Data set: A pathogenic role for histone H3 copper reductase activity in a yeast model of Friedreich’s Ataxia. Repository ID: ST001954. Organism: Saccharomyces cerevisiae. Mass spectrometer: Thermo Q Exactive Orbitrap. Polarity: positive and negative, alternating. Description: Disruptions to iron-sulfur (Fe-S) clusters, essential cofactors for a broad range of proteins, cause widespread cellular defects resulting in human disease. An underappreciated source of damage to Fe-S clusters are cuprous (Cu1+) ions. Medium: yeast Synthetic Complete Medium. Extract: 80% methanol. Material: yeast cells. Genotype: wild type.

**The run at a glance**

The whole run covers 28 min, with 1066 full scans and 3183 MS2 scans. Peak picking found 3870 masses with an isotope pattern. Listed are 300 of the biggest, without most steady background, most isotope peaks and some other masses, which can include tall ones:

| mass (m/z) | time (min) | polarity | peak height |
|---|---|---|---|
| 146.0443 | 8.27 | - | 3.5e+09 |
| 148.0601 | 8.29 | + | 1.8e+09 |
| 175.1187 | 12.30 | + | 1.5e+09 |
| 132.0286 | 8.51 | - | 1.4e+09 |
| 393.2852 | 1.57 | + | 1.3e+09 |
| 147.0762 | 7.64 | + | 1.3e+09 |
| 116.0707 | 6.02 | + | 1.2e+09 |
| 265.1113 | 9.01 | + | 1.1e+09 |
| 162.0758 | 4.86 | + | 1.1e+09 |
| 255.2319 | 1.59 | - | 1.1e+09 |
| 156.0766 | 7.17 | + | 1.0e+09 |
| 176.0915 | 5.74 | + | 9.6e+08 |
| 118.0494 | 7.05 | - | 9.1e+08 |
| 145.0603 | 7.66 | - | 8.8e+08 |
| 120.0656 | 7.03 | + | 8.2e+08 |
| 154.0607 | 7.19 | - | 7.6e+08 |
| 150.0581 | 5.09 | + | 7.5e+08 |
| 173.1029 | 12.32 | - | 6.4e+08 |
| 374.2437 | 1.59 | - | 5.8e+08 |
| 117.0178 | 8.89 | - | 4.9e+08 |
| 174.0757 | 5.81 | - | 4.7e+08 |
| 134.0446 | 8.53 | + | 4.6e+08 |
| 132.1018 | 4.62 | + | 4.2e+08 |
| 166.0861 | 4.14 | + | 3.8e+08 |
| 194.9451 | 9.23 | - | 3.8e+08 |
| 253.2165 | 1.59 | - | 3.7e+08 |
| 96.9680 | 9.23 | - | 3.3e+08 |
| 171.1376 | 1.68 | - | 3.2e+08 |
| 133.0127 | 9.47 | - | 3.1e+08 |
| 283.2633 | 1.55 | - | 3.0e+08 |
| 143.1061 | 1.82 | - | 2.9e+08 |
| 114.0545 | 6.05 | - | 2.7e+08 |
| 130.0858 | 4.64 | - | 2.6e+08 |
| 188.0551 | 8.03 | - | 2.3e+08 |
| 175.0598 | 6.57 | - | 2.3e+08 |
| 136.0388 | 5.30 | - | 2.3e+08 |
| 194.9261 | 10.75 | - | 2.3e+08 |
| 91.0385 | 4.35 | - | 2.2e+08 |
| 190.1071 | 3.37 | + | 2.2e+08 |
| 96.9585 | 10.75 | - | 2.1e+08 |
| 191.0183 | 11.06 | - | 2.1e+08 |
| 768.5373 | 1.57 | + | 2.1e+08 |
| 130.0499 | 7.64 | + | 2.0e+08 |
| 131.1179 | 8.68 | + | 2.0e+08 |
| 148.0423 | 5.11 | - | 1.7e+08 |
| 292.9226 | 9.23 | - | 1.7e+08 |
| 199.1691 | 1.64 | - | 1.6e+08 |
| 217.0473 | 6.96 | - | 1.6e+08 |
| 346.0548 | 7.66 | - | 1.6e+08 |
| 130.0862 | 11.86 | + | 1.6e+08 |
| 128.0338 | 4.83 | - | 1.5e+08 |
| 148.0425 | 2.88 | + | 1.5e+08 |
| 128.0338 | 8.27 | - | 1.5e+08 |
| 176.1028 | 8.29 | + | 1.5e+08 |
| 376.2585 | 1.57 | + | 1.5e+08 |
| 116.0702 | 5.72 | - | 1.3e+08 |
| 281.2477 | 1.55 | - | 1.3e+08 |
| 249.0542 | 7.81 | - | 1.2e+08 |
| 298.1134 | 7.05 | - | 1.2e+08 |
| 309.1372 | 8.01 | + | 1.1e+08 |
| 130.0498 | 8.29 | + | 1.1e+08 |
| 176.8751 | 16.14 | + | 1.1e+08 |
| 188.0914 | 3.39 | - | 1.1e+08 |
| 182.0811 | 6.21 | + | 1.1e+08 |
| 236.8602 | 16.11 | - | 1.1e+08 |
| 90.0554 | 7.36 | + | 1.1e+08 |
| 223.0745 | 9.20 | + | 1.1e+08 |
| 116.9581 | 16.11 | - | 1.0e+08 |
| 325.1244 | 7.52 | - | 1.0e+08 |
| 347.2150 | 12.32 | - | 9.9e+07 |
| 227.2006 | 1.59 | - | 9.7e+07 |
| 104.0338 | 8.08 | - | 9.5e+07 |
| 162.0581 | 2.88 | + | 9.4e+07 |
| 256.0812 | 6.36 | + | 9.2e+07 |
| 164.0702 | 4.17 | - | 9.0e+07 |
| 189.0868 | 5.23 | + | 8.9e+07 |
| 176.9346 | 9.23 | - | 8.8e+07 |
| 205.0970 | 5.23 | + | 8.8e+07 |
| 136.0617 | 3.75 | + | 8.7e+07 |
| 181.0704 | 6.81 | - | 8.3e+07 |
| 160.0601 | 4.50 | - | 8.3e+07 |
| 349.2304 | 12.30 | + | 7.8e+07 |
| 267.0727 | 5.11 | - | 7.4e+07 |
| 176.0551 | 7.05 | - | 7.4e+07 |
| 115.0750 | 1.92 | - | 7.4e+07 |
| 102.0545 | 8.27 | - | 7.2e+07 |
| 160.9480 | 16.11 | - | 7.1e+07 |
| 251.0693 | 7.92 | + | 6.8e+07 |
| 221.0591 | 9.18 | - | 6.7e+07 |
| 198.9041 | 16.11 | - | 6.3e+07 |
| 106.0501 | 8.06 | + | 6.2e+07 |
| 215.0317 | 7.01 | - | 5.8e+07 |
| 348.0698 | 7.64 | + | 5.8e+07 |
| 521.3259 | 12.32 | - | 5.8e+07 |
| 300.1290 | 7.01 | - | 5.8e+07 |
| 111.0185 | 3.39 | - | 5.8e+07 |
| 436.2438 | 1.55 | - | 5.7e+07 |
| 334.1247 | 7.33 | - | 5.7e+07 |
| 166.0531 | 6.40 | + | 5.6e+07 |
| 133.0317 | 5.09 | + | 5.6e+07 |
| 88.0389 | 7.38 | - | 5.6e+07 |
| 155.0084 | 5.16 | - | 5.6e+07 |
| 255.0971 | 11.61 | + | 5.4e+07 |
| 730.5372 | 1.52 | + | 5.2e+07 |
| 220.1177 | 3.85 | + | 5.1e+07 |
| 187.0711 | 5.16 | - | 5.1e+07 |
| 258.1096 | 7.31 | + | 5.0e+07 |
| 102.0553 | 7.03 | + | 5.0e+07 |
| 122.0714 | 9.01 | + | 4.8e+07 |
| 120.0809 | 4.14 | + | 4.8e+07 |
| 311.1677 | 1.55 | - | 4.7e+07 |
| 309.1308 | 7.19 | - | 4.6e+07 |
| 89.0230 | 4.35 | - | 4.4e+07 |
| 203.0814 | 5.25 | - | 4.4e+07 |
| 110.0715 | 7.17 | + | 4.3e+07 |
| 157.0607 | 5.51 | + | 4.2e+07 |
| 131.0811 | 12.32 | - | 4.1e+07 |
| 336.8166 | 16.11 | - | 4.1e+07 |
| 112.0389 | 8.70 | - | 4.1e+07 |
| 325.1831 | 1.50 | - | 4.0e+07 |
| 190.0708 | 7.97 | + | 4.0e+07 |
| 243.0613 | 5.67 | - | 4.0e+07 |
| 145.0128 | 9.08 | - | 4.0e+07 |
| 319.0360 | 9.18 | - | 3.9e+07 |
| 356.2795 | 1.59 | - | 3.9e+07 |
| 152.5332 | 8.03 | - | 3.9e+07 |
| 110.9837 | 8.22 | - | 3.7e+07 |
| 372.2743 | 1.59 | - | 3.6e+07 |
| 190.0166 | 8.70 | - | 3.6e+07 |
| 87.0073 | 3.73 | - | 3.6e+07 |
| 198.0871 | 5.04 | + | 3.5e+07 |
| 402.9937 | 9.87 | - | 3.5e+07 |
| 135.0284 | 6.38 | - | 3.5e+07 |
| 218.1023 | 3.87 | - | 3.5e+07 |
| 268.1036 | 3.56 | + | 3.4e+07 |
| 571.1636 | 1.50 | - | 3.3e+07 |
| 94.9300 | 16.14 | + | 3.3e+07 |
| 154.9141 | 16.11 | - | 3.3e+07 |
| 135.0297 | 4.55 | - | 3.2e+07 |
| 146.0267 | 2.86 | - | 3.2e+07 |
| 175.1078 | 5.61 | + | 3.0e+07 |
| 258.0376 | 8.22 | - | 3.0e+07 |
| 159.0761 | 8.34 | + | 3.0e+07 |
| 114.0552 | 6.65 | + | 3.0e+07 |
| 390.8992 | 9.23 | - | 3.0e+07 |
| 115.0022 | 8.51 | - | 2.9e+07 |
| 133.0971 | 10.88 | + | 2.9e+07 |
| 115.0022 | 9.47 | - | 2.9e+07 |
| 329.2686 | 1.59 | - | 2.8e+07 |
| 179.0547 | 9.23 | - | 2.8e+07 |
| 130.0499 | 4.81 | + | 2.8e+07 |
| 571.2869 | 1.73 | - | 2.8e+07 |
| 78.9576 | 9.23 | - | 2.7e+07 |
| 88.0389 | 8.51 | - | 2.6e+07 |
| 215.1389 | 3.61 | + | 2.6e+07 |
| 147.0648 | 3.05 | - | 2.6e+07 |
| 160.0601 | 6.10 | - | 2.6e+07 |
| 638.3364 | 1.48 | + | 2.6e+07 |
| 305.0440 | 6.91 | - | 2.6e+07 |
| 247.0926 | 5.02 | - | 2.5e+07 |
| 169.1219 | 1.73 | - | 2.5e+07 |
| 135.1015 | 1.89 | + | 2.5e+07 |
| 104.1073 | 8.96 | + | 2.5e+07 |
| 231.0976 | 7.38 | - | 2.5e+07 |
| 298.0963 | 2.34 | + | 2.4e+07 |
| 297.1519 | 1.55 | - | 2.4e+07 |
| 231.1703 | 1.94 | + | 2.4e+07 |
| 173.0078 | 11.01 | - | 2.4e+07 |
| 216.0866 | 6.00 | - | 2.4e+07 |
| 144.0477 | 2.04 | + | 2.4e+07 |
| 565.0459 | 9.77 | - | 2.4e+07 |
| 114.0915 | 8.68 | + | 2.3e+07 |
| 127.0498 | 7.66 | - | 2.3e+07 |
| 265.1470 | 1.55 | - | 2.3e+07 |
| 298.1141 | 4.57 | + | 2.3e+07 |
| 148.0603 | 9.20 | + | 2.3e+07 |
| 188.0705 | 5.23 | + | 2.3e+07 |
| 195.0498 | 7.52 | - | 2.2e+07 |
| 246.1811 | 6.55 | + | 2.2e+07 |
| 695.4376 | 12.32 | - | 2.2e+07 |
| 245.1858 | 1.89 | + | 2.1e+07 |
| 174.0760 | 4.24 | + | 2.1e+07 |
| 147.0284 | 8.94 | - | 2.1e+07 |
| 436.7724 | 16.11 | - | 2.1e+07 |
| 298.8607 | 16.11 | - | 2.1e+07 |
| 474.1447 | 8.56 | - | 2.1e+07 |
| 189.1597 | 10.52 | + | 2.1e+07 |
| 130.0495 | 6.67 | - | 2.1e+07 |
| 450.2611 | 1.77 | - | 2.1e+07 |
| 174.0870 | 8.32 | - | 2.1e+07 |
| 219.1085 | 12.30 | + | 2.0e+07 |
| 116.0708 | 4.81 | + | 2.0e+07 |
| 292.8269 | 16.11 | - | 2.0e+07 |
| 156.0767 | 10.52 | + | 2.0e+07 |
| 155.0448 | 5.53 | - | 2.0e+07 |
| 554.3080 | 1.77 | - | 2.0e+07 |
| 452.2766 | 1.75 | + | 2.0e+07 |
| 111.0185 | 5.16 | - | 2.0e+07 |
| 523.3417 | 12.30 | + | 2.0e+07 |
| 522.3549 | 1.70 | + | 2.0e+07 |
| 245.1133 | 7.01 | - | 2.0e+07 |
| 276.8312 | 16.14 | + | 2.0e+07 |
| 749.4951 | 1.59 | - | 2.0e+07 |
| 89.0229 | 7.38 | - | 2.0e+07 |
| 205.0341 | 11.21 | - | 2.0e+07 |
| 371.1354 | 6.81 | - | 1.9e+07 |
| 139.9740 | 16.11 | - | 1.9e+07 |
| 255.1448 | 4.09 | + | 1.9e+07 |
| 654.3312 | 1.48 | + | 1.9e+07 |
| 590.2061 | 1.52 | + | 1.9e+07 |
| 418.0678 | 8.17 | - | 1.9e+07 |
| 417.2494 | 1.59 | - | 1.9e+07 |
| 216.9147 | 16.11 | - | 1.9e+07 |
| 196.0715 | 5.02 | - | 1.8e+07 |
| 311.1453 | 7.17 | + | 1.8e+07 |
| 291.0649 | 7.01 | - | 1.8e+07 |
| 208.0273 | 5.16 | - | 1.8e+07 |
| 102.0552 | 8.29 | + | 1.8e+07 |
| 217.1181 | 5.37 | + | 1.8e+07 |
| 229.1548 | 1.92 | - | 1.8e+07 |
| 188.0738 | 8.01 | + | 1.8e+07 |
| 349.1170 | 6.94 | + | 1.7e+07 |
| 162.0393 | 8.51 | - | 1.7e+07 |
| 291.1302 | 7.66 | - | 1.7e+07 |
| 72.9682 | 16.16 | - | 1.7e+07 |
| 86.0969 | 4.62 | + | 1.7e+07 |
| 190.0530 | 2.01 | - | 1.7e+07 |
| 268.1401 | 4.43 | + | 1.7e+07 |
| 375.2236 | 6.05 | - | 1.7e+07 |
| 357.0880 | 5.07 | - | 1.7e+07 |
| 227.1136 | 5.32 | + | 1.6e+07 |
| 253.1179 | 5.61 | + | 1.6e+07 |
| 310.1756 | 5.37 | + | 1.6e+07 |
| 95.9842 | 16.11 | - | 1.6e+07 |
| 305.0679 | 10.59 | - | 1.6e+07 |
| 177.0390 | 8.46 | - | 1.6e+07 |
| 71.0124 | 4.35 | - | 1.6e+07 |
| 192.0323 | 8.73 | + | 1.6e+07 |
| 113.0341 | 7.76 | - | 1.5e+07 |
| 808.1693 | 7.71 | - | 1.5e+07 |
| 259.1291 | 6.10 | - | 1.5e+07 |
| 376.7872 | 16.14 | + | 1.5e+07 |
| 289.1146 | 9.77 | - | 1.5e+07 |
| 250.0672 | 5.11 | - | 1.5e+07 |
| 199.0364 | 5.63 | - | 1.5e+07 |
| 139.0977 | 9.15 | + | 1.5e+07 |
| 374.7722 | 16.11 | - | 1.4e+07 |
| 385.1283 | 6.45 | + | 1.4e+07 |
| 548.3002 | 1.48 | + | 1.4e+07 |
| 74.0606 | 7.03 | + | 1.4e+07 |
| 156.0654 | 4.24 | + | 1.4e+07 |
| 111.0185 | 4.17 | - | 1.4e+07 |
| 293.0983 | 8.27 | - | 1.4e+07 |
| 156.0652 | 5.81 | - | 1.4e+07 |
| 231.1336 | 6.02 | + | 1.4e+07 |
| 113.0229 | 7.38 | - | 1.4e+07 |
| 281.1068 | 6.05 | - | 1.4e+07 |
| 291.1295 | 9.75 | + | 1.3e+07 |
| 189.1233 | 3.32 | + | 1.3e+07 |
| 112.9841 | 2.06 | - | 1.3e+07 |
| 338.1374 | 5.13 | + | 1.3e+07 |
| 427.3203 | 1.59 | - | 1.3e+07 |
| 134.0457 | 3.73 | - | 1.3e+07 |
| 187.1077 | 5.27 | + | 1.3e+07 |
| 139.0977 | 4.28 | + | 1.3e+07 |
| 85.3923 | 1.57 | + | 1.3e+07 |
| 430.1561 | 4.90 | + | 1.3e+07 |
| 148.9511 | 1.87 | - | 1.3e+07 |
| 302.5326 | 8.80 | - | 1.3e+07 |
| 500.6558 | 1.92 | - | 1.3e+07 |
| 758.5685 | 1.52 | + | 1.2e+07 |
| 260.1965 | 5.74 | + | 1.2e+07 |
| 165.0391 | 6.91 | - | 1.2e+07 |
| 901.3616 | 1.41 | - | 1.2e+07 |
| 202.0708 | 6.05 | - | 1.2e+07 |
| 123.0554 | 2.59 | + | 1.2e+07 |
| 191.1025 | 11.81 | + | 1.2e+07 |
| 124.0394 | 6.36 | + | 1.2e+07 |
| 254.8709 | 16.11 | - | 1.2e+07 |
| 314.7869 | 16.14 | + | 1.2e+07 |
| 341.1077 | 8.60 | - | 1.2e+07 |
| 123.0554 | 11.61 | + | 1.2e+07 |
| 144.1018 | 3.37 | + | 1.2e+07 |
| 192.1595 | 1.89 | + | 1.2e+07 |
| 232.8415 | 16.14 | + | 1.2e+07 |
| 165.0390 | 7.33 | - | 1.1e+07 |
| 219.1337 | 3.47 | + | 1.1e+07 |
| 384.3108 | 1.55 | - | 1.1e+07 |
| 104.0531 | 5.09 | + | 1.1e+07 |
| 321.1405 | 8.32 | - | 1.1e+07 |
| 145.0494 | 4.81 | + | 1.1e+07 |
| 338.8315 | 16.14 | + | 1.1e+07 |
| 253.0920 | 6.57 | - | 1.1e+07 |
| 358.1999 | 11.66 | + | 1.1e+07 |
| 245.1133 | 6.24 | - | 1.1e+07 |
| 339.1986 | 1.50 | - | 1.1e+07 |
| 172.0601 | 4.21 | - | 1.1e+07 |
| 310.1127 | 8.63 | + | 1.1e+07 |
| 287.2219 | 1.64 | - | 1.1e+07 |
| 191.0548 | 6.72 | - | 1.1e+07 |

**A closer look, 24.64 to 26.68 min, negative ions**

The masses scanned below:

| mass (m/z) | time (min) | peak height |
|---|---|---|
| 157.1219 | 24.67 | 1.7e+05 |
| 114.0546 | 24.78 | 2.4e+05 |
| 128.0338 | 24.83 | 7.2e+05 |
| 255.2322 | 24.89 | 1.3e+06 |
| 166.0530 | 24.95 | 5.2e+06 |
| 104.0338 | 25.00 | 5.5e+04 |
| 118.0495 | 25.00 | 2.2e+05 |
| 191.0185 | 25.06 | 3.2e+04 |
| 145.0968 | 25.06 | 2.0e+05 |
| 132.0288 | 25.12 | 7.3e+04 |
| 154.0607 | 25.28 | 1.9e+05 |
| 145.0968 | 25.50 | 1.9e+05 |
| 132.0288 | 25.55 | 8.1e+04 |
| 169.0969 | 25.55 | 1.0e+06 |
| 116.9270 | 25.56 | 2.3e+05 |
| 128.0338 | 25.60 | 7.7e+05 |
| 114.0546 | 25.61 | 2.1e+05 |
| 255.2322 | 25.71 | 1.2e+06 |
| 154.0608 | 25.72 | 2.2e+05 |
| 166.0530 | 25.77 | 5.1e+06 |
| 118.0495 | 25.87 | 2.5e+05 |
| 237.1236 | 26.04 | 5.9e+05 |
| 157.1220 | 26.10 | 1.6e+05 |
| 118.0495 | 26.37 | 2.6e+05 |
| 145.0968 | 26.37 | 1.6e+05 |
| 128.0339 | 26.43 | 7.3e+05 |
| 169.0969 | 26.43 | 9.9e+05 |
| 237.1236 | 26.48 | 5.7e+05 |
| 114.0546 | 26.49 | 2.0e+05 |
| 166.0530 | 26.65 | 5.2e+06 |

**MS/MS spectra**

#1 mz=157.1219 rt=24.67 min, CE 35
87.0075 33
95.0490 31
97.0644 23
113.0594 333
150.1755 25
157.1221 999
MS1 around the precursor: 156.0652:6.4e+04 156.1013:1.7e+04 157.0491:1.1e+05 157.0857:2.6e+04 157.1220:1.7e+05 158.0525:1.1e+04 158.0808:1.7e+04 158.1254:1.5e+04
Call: Ranked ion formulas (unconfirmed): C9H17O2-, score 0.66. If right, neutral C9H18O2, [M-H]-. Assuming C9H17O2-: fragments: 113.0594 C6H9O2-, 95.0490 C6H7O-. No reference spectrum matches.

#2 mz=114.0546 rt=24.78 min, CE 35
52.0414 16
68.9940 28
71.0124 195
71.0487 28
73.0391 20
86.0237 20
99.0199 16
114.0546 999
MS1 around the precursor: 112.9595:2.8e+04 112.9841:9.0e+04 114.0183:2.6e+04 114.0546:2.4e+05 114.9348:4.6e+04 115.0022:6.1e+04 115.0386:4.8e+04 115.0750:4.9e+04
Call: Neutral losses: C2H4 to 86.0237, HNCO to 71.0487. Fragments with one fitting formula: 86.0237 C3H4NO2-. No formula scored well. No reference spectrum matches.

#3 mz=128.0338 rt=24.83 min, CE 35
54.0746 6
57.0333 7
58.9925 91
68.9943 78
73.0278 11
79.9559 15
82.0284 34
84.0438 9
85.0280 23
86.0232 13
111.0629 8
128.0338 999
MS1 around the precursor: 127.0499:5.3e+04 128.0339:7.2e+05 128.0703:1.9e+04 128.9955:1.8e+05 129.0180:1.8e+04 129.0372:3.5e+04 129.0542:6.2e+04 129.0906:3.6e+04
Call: Neutral losses: C2H2O to 86.0232, HNCO to 85.0280, CH2O2 to 82.0284. Fragments with one fitting formula: 57.0333 C3H5O-. No formula scored well. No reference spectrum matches.

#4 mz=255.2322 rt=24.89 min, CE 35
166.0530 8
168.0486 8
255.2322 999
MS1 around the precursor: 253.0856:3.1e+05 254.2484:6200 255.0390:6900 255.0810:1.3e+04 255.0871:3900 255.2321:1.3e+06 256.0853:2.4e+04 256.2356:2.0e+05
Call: Tentative composition C16H31O2-.

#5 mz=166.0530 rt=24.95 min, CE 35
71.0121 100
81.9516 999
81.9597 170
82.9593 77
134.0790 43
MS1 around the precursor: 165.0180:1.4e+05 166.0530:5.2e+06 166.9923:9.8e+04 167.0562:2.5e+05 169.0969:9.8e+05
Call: Reads as inorganic or metal-containing ion.

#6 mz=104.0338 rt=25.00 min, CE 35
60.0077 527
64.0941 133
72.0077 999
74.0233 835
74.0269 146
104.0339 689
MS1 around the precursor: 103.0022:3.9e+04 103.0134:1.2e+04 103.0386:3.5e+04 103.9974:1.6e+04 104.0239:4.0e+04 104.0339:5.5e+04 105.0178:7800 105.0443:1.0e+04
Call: Neutral losses: CH2O to 74.0233, CH4O to 72.0077. No formula scored well. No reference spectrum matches. The spectrum may be mixed.

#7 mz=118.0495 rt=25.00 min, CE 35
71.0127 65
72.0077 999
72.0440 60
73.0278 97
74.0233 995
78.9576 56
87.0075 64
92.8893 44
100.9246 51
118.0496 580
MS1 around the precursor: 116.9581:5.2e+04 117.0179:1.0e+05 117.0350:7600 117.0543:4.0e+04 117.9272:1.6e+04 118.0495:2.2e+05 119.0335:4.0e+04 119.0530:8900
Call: Neutral losses: C2H6O to 72.0077. Fragments with one fitting formula: 87.0075 C3H3O3-, 71.0127 C3H3O2-. No formula scored well. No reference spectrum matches.

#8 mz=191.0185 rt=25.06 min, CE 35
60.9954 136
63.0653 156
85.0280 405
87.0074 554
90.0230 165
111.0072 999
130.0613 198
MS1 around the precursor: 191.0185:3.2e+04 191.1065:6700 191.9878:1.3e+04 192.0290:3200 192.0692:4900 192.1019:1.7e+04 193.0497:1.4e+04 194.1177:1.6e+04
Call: Tentative composition C6H7O7-. The call may need more than this one scan. Some main peaks are unassigned, so the spectrum may be mixed.

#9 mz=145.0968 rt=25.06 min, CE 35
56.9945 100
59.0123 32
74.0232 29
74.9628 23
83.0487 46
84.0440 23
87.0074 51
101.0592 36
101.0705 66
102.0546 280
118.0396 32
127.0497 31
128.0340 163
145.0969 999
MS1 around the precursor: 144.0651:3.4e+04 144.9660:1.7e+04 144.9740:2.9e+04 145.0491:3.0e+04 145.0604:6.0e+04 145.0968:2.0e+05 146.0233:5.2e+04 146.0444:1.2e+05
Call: Tentative composition C6H13N2O2-. The call may need more than this one scan.

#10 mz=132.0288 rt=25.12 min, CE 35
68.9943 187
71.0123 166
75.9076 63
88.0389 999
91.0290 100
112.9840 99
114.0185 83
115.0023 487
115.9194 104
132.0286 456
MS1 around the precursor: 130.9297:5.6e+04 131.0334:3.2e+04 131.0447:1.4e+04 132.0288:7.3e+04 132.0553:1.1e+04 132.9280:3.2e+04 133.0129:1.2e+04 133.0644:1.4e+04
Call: Neutral losses: NH3 to 115.0023, CO2 to 88.0389. Fragments with one fitting formula: 114.0185 C4H4NO3-. No formula scored well. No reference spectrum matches.

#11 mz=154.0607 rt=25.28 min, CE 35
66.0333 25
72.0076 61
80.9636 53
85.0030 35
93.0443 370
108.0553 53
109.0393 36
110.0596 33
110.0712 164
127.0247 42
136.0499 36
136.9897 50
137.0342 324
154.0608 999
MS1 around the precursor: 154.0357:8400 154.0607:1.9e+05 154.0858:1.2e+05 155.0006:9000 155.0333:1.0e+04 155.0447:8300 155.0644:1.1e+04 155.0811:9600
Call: Neutral losses: NH3 to 137.0342, CO2 to 110.0712, CH2O2 to 108.0553. No formula scored well. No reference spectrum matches.

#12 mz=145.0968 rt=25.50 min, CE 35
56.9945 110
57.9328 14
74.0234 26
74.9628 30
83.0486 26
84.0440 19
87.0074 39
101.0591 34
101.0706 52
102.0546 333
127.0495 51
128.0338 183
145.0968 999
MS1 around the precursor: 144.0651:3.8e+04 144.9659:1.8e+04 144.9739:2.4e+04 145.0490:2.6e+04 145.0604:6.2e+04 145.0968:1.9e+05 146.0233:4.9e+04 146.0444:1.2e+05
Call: Tentative composition C6H13N2O2-. The call may need more than this one scan.

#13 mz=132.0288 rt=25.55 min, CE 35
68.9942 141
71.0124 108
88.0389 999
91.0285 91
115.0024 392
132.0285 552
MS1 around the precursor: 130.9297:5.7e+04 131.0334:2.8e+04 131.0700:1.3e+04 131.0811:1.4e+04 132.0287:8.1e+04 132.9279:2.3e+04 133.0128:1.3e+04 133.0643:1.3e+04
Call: Neutral losses: NH3 to 115.0024, CO2 to 88.0389. Fragments with one fitting formula: 115.0024 C4H3O4-. No formula scored well. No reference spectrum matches.

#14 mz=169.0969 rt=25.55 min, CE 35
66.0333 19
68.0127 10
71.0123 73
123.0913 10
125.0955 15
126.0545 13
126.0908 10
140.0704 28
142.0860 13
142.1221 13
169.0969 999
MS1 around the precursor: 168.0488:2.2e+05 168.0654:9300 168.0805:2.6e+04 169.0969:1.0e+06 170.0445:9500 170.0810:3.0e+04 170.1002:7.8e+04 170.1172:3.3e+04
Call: Tentative composition C8H13N2O2-. The call may need more than this one scan.

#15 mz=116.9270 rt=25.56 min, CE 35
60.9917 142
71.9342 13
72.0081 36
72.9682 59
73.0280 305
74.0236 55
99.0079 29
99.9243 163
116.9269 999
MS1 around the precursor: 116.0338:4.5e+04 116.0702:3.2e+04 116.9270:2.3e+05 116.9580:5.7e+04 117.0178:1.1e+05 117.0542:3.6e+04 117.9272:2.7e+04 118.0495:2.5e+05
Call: No formula scored well. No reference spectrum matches. The spectrum may be mixed.

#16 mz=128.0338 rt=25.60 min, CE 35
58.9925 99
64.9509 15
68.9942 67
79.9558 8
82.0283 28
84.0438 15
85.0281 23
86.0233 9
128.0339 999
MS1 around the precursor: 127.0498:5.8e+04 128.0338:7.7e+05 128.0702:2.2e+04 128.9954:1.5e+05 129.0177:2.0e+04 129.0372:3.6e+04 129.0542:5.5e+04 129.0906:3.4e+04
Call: Neutral losses: HNCO to 85.0281, CO2 to 84.0438, CH2O2 to 82.0283. No formula scored well. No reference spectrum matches.

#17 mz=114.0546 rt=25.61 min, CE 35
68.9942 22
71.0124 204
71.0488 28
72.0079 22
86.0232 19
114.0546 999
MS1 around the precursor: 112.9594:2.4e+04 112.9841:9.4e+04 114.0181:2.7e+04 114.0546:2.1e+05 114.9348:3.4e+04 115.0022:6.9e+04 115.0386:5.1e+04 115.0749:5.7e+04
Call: Neutral losses: C3H6 to 72.0079, HNCO to 71.0488. Fragments with one fitting formula: 72.0079 C2H2NO2-. No formula scored well. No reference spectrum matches.

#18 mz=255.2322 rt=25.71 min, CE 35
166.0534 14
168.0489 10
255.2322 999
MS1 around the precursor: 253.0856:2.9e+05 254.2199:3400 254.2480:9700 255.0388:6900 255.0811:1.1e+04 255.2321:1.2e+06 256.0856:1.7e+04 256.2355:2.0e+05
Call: Tentative composition C16H31O2-.

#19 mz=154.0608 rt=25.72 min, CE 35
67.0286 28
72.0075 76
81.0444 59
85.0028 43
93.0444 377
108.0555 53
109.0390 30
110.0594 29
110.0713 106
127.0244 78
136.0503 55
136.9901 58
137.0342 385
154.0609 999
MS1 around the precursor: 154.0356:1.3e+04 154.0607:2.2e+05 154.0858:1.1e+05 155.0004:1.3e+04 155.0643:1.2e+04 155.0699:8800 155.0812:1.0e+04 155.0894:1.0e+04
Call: Tentative composition C6H8N3O2-. The call may need more than this one scan.

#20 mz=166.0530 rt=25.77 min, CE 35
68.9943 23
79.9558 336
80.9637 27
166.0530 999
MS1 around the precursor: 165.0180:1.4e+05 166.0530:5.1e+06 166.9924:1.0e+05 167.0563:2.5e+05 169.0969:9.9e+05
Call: Reads as inorganic or metal-containing ion. This scan alone may not settle the call.

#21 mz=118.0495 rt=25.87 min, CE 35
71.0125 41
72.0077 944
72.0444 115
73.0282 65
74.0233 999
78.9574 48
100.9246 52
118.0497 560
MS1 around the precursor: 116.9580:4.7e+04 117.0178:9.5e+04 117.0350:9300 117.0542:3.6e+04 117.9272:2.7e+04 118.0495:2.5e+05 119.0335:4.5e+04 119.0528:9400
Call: Neutral losses: CH2O2 to 72.0444, C2H6O to 72.0077. Fragments with one fitting formula: 73.0282 C3H5O2-, 72.0444 C3H6NO-. No formula scored well. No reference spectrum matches.

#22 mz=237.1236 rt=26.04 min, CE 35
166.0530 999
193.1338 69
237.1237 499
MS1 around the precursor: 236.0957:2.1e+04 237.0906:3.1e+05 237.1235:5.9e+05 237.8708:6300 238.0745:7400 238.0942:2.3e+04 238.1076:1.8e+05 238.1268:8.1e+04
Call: Ranked ion formulas (unconfirmed): C12H17N2O3-, score 0.88. If right, neutral C12H18N2O3, [M-H]-. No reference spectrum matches.

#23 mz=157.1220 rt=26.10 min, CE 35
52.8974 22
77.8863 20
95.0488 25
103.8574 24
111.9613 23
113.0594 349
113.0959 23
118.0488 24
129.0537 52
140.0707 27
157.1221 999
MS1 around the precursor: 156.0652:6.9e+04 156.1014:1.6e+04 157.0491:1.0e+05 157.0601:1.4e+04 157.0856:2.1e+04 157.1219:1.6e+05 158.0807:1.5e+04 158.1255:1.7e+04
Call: Ranked ion formulas (unconfirmed): C9H17O2-, score 0.64. If right, neutral C9H18O2, [M-H]-. Assuming C9H17O2-: assigned ions: 113.0959 C7H13O-, 113.0594 C6H9O2-. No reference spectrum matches. The spectrum may be mixed.

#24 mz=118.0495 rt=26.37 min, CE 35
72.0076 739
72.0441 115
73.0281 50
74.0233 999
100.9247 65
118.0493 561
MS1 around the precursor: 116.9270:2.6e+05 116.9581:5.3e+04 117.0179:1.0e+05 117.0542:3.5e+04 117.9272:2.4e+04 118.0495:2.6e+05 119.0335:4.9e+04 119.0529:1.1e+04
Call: Neutral losses: CH2O2 to 72.0441, C2H6O to 72.0076. No formula scored well. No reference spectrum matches.

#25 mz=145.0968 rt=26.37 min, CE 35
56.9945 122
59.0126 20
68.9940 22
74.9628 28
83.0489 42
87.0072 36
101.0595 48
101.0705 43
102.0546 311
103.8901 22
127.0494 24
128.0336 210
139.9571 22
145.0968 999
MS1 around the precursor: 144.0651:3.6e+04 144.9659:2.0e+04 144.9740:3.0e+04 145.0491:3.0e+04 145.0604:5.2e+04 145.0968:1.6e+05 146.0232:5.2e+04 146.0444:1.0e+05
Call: Tentative composition C6H13N2O2-. The call may need more than this one scan.

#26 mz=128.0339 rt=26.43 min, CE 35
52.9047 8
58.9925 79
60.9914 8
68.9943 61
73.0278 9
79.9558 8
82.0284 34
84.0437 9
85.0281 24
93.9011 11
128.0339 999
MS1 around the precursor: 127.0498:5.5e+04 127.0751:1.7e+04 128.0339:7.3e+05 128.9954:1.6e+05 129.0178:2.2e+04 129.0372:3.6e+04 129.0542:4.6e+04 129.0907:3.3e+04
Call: Neutral losses: HNCO to 85.0281, CO2 to 84.0437, CH2O2 to 82.0284. No formula scored well. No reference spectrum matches.

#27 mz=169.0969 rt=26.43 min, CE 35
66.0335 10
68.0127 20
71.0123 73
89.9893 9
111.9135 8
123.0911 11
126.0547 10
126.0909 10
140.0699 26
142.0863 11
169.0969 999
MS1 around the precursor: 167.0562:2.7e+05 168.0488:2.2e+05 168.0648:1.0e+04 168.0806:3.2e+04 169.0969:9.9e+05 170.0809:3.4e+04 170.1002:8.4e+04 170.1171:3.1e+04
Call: Neutral losses: HCN to 142.0863, HNCO to 126.0909, CH2O2 to 123.0911. No formula scored well. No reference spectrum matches.

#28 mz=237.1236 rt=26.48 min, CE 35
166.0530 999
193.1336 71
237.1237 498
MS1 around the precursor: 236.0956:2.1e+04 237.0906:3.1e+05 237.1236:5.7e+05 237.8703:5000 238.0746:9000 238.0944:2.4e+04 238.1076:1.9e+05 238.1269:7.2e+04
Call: Ranked ion formulas (unconfirmed): C12H17N2O3-, score 0.86. If right, neutral C12H18N2O3, [M-H]-. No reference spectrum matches.

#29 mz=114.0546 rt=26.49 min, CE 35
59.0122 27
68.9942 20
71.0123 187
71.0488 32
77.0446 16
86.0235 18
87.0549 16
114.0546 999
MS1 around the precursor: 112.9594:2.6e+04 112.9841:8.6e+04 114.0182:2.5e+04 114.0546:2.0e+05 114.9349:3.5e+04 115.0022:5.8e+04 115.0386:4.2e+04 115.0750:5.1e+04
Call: Neutral losses: HNCO to 71.0488. Fragments with one fitting formula: 86.0235 C3H4NO2-. No formula scored well. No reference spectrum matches.

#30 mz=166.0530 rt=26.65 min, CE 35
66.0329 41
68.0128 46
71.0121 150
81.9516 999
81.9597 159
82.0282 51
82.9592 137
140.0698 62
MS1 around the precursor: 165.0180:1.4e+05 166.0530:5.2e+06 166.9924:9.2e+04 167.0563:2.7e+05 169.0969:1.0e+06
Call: Reads as inorganic or metal-containing ion.

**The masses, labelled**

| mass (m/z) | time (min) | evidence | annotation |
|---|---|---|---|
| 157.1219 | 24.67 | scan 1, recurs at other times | not assigned (perhaps background, or a peak's tail) |
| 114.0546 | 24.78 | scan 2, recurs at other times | not assigned (perhaps background, or a peak's tail) |
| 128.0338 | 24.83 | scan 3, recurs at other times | not assigned (perhaps background, or a peak's tail) |
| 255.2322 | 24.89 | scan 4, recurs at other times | tentatively C16H31O2- (perhaps background, or a peak's tail) |
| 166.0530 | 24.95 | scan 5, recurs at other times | probably an inorganic or metal-containing ion (perhaps background, or a peak's tail) |
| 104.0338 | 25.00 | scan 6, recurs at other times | not assigned (perhaps background, or a peak's tail) |
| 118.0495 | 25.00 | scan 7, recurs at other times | not assigned (perhaps background, or a peak's tail) |
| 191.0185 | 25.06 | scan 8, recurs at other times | tentatively C6H7O7- (the spectrum may be mixed) (perhaps background, or a peak's tail) |
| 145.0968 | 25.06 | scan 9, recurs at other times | tentatively C6H13N2O2- (perhaps background, or a peak's tail) |
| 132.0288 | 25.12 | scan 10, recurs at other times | not assigned (perhaps background, or a peak's tail) |
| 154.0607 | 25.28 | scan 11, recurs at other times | not assigned (perhaps background, or a peak's tail) |
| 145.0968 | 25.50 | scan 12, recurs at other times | tentatively C6H13N2O2- (perhaps background, or a peak's tail) |
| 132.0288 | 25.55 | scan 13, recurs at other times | not assigned (perhaps background, or a peak's tail) |
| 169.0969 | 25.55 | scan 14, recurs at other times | tentatively C8H13N2O2- (perhaps background, or a peak's tail) |
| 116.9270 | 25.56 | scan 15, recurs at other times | not assigned (perhaps background, or a peak's tail) |
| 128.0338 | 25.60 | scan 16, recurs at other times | not assigned (perhaps background, or a peak's tail) |
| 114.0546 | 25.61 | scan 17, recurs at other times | not assigned (perhaps background, or a peak's tail) |
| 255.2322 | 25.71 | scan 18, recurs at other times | tentatively C16H31O2- (perhaps background, or a peak's tail) |
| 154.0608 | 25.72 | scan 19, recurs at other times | tentatively C6H8N3O2- (perhaps background, or a peak's tail) |
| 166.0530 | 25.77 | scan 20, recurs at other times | probably an inorganic or metal-containing ion (perhaps background, or a peak's tail) |
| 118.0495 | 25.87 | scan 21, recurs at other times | not assigned (perhaps background, or a peak's tail) |
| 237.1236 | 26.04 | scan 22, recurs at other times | not assigned (perhaps background, or a peak's tail) |
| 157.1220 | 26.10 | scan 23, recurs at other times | not assigned (perhaps background, or a peak's tail) |
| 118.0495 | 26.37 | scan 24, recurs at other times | not assigned (perhaps background, or a peak's tail) |
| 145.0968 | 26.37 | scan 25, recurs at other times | tentatively C6H13N2O2- (perhaps background, or a peak's tail) |
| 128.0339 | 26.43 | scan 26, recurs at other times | not assigned (perhaps background, or a peak's tail) |
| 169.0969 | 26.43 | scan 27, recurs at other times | not assigned (perhaps background, or a peak's tail) |
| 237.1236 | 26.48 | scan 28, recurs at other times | not assigned (perhaps background, or a peak's tail) |
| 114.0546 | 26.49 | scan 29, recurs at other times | not assigned (perhaps background, or a peak's tail) |
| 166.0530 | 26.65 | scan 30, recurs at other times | probably an inorganic or metal-containing ion (perhaps background, or a peak's tail) |